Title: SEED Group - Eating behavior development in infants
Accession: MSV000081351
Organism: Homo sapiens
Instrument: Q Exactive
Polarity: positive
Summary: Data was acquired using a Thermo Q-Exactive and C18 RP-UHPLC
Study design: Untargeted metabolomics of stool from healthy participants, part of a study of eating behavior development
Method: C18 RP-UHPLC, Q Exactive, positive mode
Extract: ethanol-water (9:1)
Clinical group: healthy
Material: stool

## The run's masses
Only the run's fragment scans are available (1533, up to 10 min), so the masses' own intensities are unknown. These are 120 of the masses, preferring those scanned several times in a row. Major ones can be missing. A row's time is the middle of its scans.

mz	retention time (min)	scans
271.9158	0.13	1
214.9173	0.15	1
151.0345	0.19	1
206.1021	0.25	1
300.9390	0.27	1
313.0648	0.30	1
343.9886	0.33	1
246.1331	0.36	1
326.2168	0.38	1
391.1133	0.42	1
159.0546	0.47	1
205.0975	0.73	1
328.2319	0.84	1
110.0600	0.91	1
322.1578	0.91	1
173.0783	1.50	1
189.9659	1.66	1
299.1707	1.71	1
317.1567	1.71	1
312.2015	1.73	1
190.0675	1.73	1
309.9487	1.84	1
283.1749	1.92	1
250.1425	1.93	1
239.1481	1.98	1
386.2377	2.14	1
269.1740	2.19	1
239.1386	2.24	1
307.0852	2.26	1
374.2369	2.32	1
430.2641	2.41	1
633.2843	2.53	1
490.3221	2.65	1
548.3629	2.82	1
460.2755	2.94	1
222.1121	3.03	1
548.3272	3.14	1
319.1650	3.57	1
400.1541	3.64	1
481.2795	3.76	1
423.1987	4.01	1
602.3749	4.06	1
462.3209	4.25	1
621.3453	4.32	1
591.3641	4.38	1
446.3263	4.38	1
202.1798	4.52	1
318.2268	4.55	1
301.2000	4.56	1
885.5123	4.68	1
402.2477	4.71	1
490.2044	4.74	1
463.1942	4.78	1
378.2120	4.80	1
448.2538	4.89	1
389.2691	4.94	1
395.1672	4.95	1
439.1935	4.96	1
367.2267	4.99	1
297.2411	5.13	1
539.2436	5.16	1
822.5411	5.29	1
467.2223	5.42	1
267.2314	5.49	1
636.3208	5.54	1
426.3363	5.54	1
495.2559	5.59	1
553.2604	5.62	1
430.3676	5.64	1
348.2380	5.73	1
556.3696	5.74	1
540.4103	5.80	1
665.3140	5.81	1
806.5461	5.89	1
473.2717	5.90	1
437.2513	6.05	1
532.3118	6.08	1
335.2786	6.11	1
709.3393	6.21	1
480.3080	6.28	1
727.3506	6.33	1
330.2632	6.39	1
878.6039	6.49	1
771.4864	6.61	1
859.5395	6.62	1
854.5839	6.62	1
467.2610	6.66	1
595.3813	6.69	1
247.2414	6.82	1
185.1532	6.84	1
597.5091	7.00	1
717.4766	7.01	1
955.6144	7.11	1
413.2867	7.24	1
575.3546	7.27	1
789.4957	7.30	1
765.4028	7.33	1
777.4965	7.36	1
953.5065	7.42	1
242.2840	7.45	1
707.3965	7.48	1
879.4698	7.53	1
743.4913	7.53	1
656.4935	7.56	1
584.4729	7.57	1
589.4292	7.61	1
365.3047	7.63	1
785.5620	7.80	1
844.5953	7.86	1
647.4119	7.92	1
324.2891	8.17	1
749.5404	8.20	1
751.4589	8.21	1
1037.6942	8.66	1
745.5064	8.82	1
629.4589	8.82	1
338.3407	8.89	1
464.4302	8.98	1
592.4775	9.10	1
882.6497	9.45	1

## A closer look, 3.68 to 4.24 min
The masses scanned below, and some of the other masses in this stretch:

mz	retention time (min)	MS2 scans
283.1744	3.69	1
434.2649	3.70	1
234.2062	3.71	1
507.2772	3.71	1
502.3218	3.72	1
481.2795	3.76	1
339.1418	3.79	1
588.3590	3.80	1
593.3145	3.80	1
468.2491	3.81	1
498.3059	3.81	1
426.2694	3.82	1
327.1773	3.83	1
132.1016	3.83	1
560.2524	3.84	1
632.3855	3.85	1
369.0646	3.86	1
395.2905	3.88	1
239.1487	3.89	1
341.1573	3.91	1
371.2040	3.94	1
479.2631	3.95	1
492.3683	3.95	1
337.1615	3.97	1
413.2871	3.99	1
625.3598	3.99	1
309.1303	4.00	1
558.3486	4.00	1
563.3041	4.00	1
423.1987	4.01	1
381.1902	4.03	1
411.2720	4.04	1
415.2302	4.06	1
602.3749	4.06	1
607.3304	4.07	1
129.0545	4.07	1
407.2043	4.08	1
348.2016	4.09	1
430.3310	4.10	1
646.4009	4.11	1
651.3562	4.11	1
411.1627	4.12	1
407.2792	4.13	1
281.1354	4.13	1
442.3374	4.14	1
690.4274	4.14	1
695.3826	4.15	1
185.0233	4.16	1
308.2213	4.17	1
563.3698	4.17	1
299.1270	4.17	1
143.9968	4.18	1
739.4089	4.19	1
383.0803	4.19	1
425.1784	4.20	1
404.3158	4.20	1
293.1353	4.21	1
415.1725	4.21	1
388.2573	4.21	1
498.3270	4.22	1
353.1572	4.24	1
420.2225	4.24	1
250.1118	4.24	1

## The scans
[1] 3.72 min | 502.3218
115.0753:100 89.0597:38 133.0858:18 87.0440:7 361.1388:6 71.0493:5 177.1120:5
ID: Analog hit: undecaethylene glycol | OCCOCCOCCOCCOCCOCCOCCOCCOCCOCCOCCO | [M+NH4]+ | delta -18.0106 | -H2O. That gives C22H48NO11+. Treat the relationship as a lead only.
Peaks:
71.0493 = C4H7O+
87.0440 = C4H7O2+
89.0597 = C4H9O2+
115.0753 = C6H11O2+
177.1120 = C8H17O4+

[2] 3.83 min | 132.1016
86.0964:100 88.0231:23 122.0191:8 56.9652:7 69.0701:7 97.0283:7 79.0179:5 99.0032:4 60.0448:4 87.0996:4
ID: Tentatively Leucine, CC(C)CC(N)C(=O)O or a related isomer (C6H13NO2, [M+H]+). (p = 0.50). Likely class: Carboxylic acids and derivatives.
Peaks:
69.0701 = C5H9+ (CH5NO2 lost)
86.0964 = C5H12N+ (CH2O2 lost)

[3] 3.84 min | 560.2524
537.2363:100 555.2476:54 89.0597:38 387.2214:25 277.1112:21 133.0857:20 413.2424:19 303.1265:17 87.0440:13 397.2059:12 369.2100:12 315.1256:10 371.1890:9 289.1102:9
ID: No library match. No confident formula. Small ions: 89.0597 C4H9O2+, 87.0440 C4H7O2+. Commonly read as 89.0597 (polyethylene glycol unit), though other structures fit.

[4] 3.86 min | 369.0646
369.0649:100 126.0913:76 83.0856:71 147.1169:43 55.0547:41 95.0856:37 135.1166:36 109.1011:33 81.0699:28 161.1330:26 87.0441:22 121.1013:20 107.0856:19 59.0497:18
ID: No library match. No confident formula. Small ions: 161.1330 C12H17+, 147.1169 C11H15+, 135.1166 C10H15+, 121.1013 C9H13+, 109.1011 C8H13+, 107.0856 C8H11+, 95.0856 C7H11+, 87.0441 C4H7O2+, 83.0856 C6H11+, 81.0699 C6H9+, 59.0497 C3H7O+, 55.0547 C4H7+.

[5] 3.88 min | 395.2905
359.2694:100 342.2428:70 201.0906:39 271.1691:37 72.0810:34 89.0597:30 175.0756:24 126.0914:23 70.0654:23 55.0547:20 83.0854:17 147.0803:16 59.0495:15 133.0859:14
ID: Ion C22H39N2O4+, likely [M+H]+ of C22H38N2O4; structure open. (p = 0.88).
Peaks:
55.0547 = C4H7+
59.0495 = C3H7O+
70.0654 = C4H8N+
72.0810 = C4H10N+
83.0854 = C6H11+
126.0914 = C7H12NO+
147.0803 = C10H11O+
175.0756 = C11H11O2+
201.0906 = C13H13O2+
342.2428 = C22H32NO2+ (2 H2O + NH3 lost)
359.2694 = C22H35N2O2+ (2 H2O lost)

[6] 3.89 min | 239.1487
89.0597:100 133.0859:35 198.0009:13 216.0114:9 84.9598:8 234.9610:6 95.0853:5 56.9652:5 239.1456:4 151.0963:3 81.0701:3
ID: Likely pentaethylene glycol, OCCOCCOCCOCCOCCO (C10H22O6, [M+H]+). (p = 0.85). Likely class: Organooxygen compounds.
Candidates for C10H22O6 [M+H]+, with the chance of each:
pentaethylene glycol, OCCOCCOCCOCCOCCO: 0.85
none of these: 0.15
Peaks:
89.0597 = C4H9O2+ from *CCOCCO
95.0853 = C7H11+

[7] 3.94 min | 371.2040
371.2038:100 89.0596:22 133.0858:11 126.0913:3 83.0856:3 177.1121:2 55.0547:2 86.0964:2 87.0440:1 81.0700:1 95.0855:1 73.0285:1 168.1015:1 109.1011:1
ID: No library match. No confident formula. Small ions: 95.0855 C7H11+, 89.0596 C4H9O2+, 87.0440 C4H7O2+, 86.0964 C5H12N+, 83.0856 C6H11+, 81.0700 C6H9+, 55.0547 C4H7+. Commonly read as 89.0596 (polyethylene glycol unit), though other structures fit.

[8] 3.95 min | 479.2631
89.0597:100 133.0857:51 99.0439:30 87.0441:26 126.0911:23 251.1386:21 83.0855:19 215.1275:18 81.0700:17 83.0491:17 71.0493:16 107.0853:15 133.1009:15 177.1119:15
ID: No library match. No confident formula. Small ions: 107.0853 C8H11+, 89.0597 C4H9O2+, 87.0441 C4H7O2+, 83.0855 C6H11+, 81.0700 C6H9+, 71.0493 C4H7O+. Commonly read as 89.0597 (polyethylene glycol unit), though other structures fit.

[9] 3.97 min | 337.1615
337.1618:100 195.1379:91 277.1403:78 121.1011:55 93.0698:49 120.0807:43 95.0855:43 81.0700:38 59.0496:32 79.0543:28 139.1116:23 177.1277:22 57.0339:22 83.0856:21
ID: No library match. No confident formula. Precursor loses C2H4O2 to 277.1403. Small ions: 121.1011 C9H13+, 120.0807 C8H10N+, 95.0855 C7H11+, 93.0698 C7H9+, 83.0856 C6H11+, 81.0700 C6H9+, 79.0543 C6H7+, 59.0496 C3H7O+, 57.0339 C3H5O+. Commonly read as 120.0807 (phenylalanine immonium), though other structures fit.

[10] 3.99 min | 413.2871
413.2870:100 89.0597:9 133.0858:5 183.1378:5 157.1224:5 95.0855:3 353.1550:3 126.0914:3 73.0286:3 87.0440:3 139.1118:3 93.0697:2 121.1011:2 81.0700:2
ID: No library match. No confident formula. Small ions: 157.1224 C9H17O2+, 139.1118 C9H15O+, 126.0914 C7H12NO+, 121.1011 C9H13+, 95.0855 C7H11+, 93.0697 C7H9+, 89.0597 C4H9O2+, 87.0440 C4H7O2+, 81.0700 C6H9+, 73.0286 C3H5O2+. Commonly read as 89.0597 (polyethylene glycol unit), though other structures fit.

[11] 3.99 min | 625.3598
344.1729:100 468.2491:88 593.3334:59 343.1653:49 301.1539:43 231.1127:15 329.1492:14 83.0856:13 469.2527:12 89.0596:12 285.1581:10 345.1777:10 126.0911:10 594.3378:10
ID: Ion C34H49N4O7+, likely [M+H]+ of C34H48N4O7; structure open. (p = 0.97).
Peaks:
83.0856 = C6H11+
126.0911 = C7H12NO+
231.1127 = C13H15N2O2+
285.1581 = C17H21N2O2+
301.1539 = C17H21N2O3+
329.1492 = C18H21N2O4+
343.1653 = C19H23N2O4+
344.1729 = C19H24N2O4+•
468.2491 = C26H34N3O5+
593.3334 = C33H45N4O6+ (CH4O lost)

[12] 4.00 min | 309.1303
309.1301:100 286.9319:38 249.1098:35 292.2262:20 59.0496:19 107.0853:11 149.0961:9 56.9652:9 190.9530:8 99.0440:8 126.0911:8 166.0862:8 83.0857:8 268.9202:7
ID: Ion C14H22NaO6+, likely [M+Na]+ of C14H22O6; structure open. (p = 0.75).
Peaks:
59.0496 = C3H7O+
83.0857 = C6H11+
99.0440 = C5H7O2+
107.0853 = C8H11+
149.0961 = C10H13O+
249.1098 = C12H18NaO4+ (C2H4O2 lost)
309.1301 = C14H22NaO6+ precursor

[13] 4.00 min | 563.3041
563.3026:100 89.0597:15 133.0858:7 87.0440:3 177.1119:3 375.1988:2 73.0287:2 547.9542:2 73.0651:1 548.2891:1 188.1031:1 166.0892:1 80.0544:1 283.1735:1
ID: Ion formula probably C25H48NaO12+. Another ion of the same compound would help confirm this. (p = 0.71).
Peaks:
73.0287 = C3H5O2+
73.0651 = C4H9O+
87.0440 = C4H7O2+
89.0597 = C4H9O2+
177.1119 = C8H17O4+
283.1735 = C12H27O7+
375.1988 = C16H32NaO8+
563.3026 = C25H48NaO12+ precursor

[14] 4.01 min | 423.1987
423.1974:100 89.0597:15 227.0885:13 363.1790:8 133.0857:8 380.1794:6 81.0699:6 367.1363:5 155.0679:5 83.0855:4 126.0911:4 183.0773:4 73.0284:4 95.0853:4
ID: Ion C20H32NaO8+, likely [M+Na]+ of C20H32O8; structure open. (p = 0.79).
Peaks:
73.0284 = C3H5O2+
81.0699 = C6H9+
83.0855 = C6H11+
89.0597 = C4H9O2+
95.0853 = C7H11+
155.0679 = C6H12NaO3+
183.0773 = C11H12NaO+
227.0885 = C9H16NaO5+
367.1363 = C16H24NaO8+ (C4H8 lost)
380.1794 = C18H29NaO7+•
423.1974 = C20H32NaO8+ precursor

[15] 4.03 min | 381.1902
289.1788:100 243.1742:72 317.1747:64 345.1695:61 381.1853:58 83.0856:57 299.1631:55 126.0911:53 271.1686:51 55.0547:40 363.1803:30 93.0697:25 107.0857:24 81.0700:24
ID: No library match. Formula candidates: C21H25N4O3+, score 0.09. Precursor loses H2O to 363.1803, 2 H2O to 345.1695, CH2O2 + H2O to 317.1747. Small ions: 107.0857 C8H11+, 93.0697 C7H9+, 83.0856 C6H11+, 81.0700 C6H9+, 55.0547 C4H7+.

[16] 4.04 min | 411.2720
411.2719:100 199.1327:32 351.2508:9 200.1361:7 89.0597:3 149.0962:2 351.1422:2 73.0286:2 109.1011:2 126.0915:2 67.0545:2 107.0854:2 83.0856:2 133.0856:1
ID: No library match. Formula candidates: C23H39O6+, score 0.76. Assuming C23H39O6+: peaks explained: 351.2508 C21H35O4+, 199.1327 C11H19O3+, 149.0962 C10H13O+, 109.1011 C8H13+, 107.0854 C8H11+, 83.0856 C6H11+, 73.0286 C3H5O2+, 67.0545 C5H7+. Precursor loses C2H4O2 to 351.2508.

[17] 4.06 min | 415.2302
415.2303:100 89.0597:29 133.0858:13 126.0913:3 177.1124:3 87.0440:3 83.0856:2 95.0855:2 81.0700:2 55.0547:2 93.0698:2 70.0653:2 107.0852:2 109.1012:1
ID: Ion formula probably C19H36NaO8+. Another ion of the same compound would help confirm this. (p = 0.72).
Peaks:
55.0547 = C4H7+
81.0700 = C6H9+
83.0856 = C6H11+
87.0440 = C4H7O2+
89.0597 = C4H9O2+
93.0698 = C7H9+
95.0855 = C7H11+
107.0852 = C8H11+
109.1012 = C8H13+
177.1124 = C8H17O4+
415.2303 = C19H36NaO8+ precursor

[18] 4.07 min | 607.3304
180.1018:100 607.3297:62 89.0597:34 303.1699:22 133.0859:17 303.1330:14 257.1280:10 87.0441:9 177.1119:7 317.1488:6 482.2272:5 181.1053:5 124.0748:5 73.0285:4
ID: Ion formula probably C29H51O13+. A better scan would help confirm this. Some main peaks are unassigned, so the spectrum may be mixed.

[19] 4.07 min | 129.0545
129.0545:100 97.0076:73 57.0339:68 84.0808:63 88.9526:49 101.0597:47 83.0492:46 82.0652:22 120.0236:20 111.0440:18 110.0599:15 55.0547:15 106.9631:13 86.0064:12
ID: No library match. No confident formula. Precursor loses H2O to 111.0440, CO to 101.0597, CH2O2 to 83.0492, C2H2O3 to 55.0547. Small ions: 83.0492 C5H7O+, 57.0339 C3H5O+, 55.0547 C4H7+.

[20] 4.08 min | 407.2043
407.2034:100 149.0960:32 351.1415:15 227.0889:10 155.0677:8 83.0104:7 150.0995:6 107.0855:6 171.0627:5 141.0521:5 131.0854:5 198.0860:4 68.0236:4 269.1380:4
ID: Ion C20H32NaO7+, likely [M+Na]+ of C20H32O7; structure open. (p = 0.75).
Peaks:
83.0104 = C2H4NaO2+
107.0855 = C8H11+
131.0854 = C10H11+
141.0521 = C5H10NaO3+
149.0960 = C10H13O+
155.0677 = C6H12NaO3+
171.0627 = C6H12NaO4+
227.0889 = C9H16NaO5+
269.1380 = C14H21O5+
351.1415 = C16H24NaO7+ (C4H8 lost)
407.2034 = C20H32NaO7+ precursor

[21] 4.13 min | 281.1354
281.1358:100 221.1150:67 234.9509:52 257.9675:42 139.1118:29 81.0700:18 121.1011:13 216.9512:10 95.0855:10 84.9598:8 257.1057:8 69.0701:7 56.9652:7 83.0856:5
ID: Likely metal adduct ion. (p = 0.56)

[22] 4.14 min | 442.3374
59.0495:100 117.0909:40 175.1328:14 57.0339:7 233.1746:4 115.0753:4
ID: Likely PPG (7), CC(O)COC(C)COC(C)COC(C)COC(C)COC(C)COC(C)CO (C21H44O8, [M+NH4]+). (p = 0.86). Likely class: Organooxygen compounds.
Candidates for C21H44O8 [M+NH4]+, with the chance of each:
PPG (7), CC(O)COC(C)COC(C)COC(C)COC(C)COC(C)COC(C)CO: 0.86
CC(O)COCC(C)OCC(C)OCC(C)OCC(C)OCC(C)OCC(C)O: 0.03
none of these: 0.11
Peaks:
57.0339 = C3H5O+
59.0495 = C3H7O+
117.0909 = C6H13O2+
175.1328 = C9H19O3+

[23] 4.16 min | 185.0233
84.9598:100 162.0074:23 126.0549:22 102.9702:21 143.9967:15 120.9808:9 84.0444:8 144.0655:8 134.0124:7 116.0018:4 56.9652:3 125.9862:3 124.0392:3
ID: Reads as calcium adduct ion (CaC5H9N2O3+). (p = 0.68)

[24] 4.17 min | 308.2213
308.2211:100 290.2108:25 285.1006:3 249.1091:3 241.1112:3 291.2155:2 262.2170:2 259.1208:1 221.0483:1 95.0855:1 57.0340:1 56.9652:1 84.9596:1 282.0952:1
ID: Ion C18H30NO3+, likely [M+H]+ of C18H29NO3; structure open. A better scan would help confirm this. (p = 0.85).
Candidates for C18H29NO3 [M+H]+, with the chance of each:
O=C(O)CC1(CN2CC3(CCCCC3)CC2=O)CCCCC1: 0.19
none of these: 0.81
Peaks:
57.0340 = C3H5O+
95.0855 = C7H11+
262.2170 = C17H28NO+ (CH2O2 lost)
290.2108 = C18H28NO2+ (H2O lost)
308.2211 = C18H30NO3+ precursor

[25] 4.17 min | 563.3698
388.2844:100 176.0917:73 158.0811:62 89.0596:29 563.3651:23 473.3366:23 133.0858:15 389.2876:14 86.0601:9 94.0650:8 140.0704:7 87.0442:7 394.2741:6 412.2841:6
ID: Ion formula probably C31H51N2O7+. A better scan would help confirm this. (p = 0.75).
Peaks:
86.0601 = C4H8NO+
87.0442 = C4H7O2+
94.0650 = C6H8N+
140.0704 = C7H10NO2+
158.0811 = C7H12NO3+
176.0917 = C7H14NO4+
388.2844 = C24H38NO3+
412.2841 = C26H38NO3+
473.3366 = C28H45N2O4+ (C3H6O3 lost)
563.3651 = C31H51N2O7+ precursor

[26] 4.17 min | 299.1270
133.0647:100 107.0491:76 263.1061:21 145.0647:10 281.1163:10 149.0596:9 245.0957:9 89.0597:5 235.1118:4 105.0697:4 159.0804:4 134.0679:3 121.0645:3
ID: Neutral formula C18H18O4 ([M+H]+); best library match Enterolactone, SMILES O=C1OCC(Cc2cccc(O)c2)C1Cc1cccc(O)c1. Compound class: Lignans, neolignans and related compounds / Furanoid lignans.
Peaks:
105.0697 = C8H9+
107.0491 = C7H7O+ from *Cc1cccc(O)c1
121.0645 = C8H9O+
133.0647 = C9H9O+
145.0647 = C10H9O+
149.0596 = C9H9O2+
159.0804 = C11H11O+
235.1118 = C17H15O+ (CH2O2 + H2O lost)
245.0957 = C18H13O+ (3 H2O lost)
263.1061 = C18H15O2+ (2 H2O lost)
281.1163 = C18H17O3+ (H2O lost)

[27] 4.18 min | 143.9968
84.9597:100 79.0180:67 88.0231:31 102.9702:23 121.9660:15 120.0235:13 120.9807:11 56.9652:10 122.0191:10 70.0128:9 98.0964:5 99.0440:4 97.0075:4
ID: Likely inorganic or metal-containing ion. A better scan would help confirm this. (p = 0.78)

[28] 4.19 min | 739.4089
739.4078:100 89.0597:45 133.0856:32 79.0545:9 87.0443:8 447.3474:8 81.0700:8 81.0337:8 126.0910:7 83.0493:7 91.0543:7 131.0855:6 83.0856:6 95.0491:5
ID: Ion C33H64NaO16+, likely [M+Na]+ of C33H64O16; structure open. Another ion of the same compound would help confirm this. (p = 0.78).
Peaks:
79.0545 = C6H7+
81.0337 = C5H5O+
81.0700 = C6H9+
83.0493 = C5H7O+
83.0856 = C6H11+
87.0443 = C4H7O2+
89.0597 = C4H9O2+
91.0543 = C7H7+
95.0491 = C6H7O+
131.0855 = C10H11+
739.4078 = C33H64NaO16+ precursor

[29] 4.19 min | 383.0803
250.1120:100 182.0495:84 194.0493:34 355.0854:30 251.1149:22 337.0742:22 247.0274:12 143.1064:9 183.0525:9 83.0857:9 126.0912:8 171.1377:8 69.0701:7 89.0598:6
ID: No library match. Formula candidates: C17H20ClN2O4S+, score 0.15. Precursor loses CO to 355.0854, CH2O2 to 337.0742. Small ions: 89.0598 C4H9O2+, 83.0857 C6H11+, 69.0701 C5H9+.

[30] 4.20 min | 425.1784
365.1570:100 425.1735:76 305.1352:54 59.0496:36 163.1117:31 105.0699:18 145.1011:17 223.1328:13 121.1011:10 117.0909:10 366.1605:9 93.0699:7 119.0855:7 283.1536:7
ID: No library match. No confident formula. Precursor loses C2H4O2 to 365.1570. Small ions: 145.1011 C11H13+, 121.1011 C9H13+, 119.0855 C9H11+, 105.0699 C8H9+, 93.0699 C7H9+, 59.0496 C3H7O+.

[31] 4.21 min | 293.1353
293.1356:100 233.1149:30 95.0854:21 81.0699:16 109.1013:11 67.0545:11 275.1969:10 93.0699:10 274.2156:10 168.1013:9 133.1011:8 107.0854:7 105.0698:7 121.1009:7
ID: Ion C14H22NaO5+, likely [M+Na]+ of C14H22O5; structure open. (p = 0.95).
Peaks:
67.0545 = C5H7+
81.0699 = C6H9+
93.0699 = C7H9+
95.0854 = C7H11+
105.0698 = C8H9+
107.0854 = C8H11+
109.1013 = C8H13+
121.1009 = C9H13+
233.1149 = C12H18NaO3+ (C2H4O2 lost)
293.1356 = C14H22NaO5+ precursor

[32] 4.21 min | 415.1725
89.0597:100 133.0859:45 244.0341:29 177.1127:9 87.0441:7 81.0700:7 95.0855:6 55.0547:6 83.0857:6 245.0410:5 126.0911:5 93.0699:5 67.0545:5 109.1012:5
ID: Ion C21H28NaO7+, likely [M+Na]+ of C21H28O7; structure open. A better scan would help confirm this. (p = 0.87).
Candidates for C21H28O7 [M+Na]+, with the chance of each:
CC(=CCOc1c(CCC(=O)O)c(O)cc2occc12)CCC(O)C(C)(C)O: 0.11
COc1cc2ccc(=O)oc2c(OC)c1OCC=C(C)CCC(O)C(C)(C)O (in silico): 0.10
Altissimacoumarin C, COc1cc2ccc(=O)oc2c(OC)c1OCC(O)C(C)(O)CCC=C(C)C: 0.04
none of these: 0.75
Peaks:
55.0547 = C4H7+
67.0545 = C5H7+
81.0700 = C6H9+
83.0857 = C6H11+
87.0441 = C4H7O2+
89.0597 = C4H9O2+
93.0699 = C7H9+
95.0855 = C7H11+
109.1012 = C8H13+
177.1127 = C8H17O4+
244.0341 = C11H9NaO5+•
245.0410 = C11H10NaO5+

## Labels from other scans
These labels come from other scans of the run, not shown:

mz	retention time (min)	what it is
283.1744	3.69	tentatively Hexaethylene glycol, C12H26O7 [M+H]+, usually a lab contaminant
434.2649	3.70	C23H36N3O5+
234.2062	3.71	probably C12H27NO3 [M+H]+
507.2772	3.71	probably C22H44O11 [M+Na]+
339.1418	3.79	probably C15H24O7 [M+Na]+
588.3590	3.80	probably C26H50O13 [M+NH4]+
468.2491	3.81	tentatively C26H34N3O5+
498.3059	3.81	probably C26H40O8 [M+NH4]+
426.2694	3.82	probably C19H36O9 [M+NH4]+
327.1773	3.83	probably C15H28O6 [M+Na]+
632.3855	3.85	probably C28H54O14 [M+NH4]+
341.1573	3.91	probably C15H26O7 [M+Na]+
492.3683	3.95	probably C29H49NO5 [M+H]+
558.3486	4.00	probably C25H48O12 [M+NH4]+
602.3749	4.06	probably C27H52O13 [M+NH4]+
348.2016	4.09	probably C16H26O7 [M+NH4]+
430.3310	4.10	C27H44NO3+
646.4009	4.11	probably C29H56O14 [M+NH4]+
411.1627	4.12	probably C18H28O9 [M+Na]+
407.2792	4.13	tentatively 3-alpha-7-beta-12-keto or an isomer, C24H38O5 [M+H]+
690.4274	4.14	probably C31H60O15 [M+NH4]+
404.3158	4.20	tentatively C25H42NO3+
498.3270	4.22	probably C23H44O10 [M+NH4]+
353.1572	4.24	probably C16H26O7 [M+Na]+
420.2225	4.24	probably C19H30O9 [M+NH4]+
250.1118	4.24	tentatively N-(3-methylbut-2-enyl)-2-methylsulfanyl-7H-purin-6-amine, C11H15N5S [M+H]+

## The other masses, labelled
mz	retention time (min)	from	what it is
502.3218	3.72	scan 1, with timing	probably [M+NH4]+ of the molecule that gives 507.2772 (C22H44O11)
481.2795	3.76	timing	probably [M+H]+ of the molecule that gives 498.3059 (C26H40O8)
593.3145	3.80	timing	probably [M+Na]+ of the molecule that gives 588.3590 (C26H50O13)
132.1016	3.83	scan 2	tentatively Leucine or an isomer, C6H13NO2 [M+H]+
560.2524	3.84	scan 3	no label
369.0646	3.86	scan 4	no label
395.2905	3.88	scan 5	probably C22H38N2O4 [M+H]+
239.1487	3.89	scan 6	likely pentaethylene glycol, C10H22O6 [M+H]+, usually a lab contaminant
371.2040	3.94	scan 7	no label
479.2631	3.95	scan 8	no label
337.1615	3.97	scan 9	no label
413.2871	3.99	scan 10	no label
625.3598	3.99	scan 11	probably C34H48N4O7 [M+H]+
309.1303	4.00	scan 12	probably C14H22O6 [M+Na]+
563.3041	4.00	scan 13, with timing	probably [M+Na]+ of the molecule that gives 558.3486 (C25H48O12)
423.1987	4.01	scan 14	probably C20H32O8 [M+Na]+
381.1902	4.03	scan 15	no label
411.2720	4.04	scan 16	no label
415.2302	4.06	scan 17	tentatively C19H36NaO8+
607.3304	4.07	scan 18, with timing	tentatively C29H51O13+ (the spectrum may be mixed), though it may just be [M+Na]+ of the molecule that gives 602.3749 (C27H52O13)
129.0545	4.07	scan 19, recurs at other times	no label (perhaps background, or a peak's tail)
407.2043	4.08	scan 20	probably C20H32O7 [M+Na]+
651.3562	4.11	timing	probably [M+Na]+ of the molecule that gives 646.4009 (C29H56O14)
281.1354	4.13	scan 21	probably a metal adduct ion
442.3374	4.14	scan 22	likely PPG (7), C21H44O8 [M+NH4]+, usually a lab contaminant
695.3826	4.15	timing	probably [M+Na]+ of the molecule that gives 690.4274 (C31H60O15)
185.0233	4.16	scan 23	probably a calcium adduct ion
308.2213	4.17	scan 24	probably C18H29NO3 [M+H]+
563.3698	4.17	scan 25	tentatively C31H51N2O7+
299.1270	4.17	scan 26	putatively Enterolactone, C18H18O4 [M+H]+
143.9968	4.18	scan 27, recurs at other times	probably an inorganic or metal-containing ion (perhaps background, or a peak's tail)
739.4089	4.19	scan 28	probably C33H64O16 [M+Na]+, in a PEG-type series, so probably a contaminant
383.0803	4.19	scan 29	no label
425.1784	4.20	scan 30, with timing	probably [M+Na]+ of the molecule that gives 420.2225 (C19H30O9)
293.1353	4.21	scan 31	probably C14H22O5 [M+Na]+
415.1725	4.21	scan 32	probably C21H28O7 [M+Na]+
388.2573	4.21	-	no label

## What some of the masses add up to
- At 3.71 min, 2 masses probably come from one molecule, C22H44O11: 507.2772 [M+Na]+ and 502.3218 [M+NH4]+.
- At 3.80 min, 2 masses probably come from one molecule, C26H50O13: 588.3590 [M+NH4]+ and 593.3145 [M+Na]+.
- At 3.81 min, 2 masses probably come from one molecule, C26H40O8: 498.3059 [M+NH4]+ and 481.2795 [M+H]+.
- At 4.00 min, 2 masses probably come from one molecule, C25H48O12: 558.3486 [M+NH4]+ and 563.3041 [M+Na]+.
- At 4.11 min, 2 masses probably come from one molecule, C29H56O14: 646.4009 [M+NH4]+ and 651.3562 [M+Na]+.
- At 4.14 min, 2 masses probably come from one molecule, C31H60O15: 690.4274 [M+NH4]+ and 695.3826 [M+Na]+.
- At 4.24 min, 2 masses probably come from one molecule, C19H30O9: 420.2225 [M+NH4]+ and 425.1784 [M+Na]+.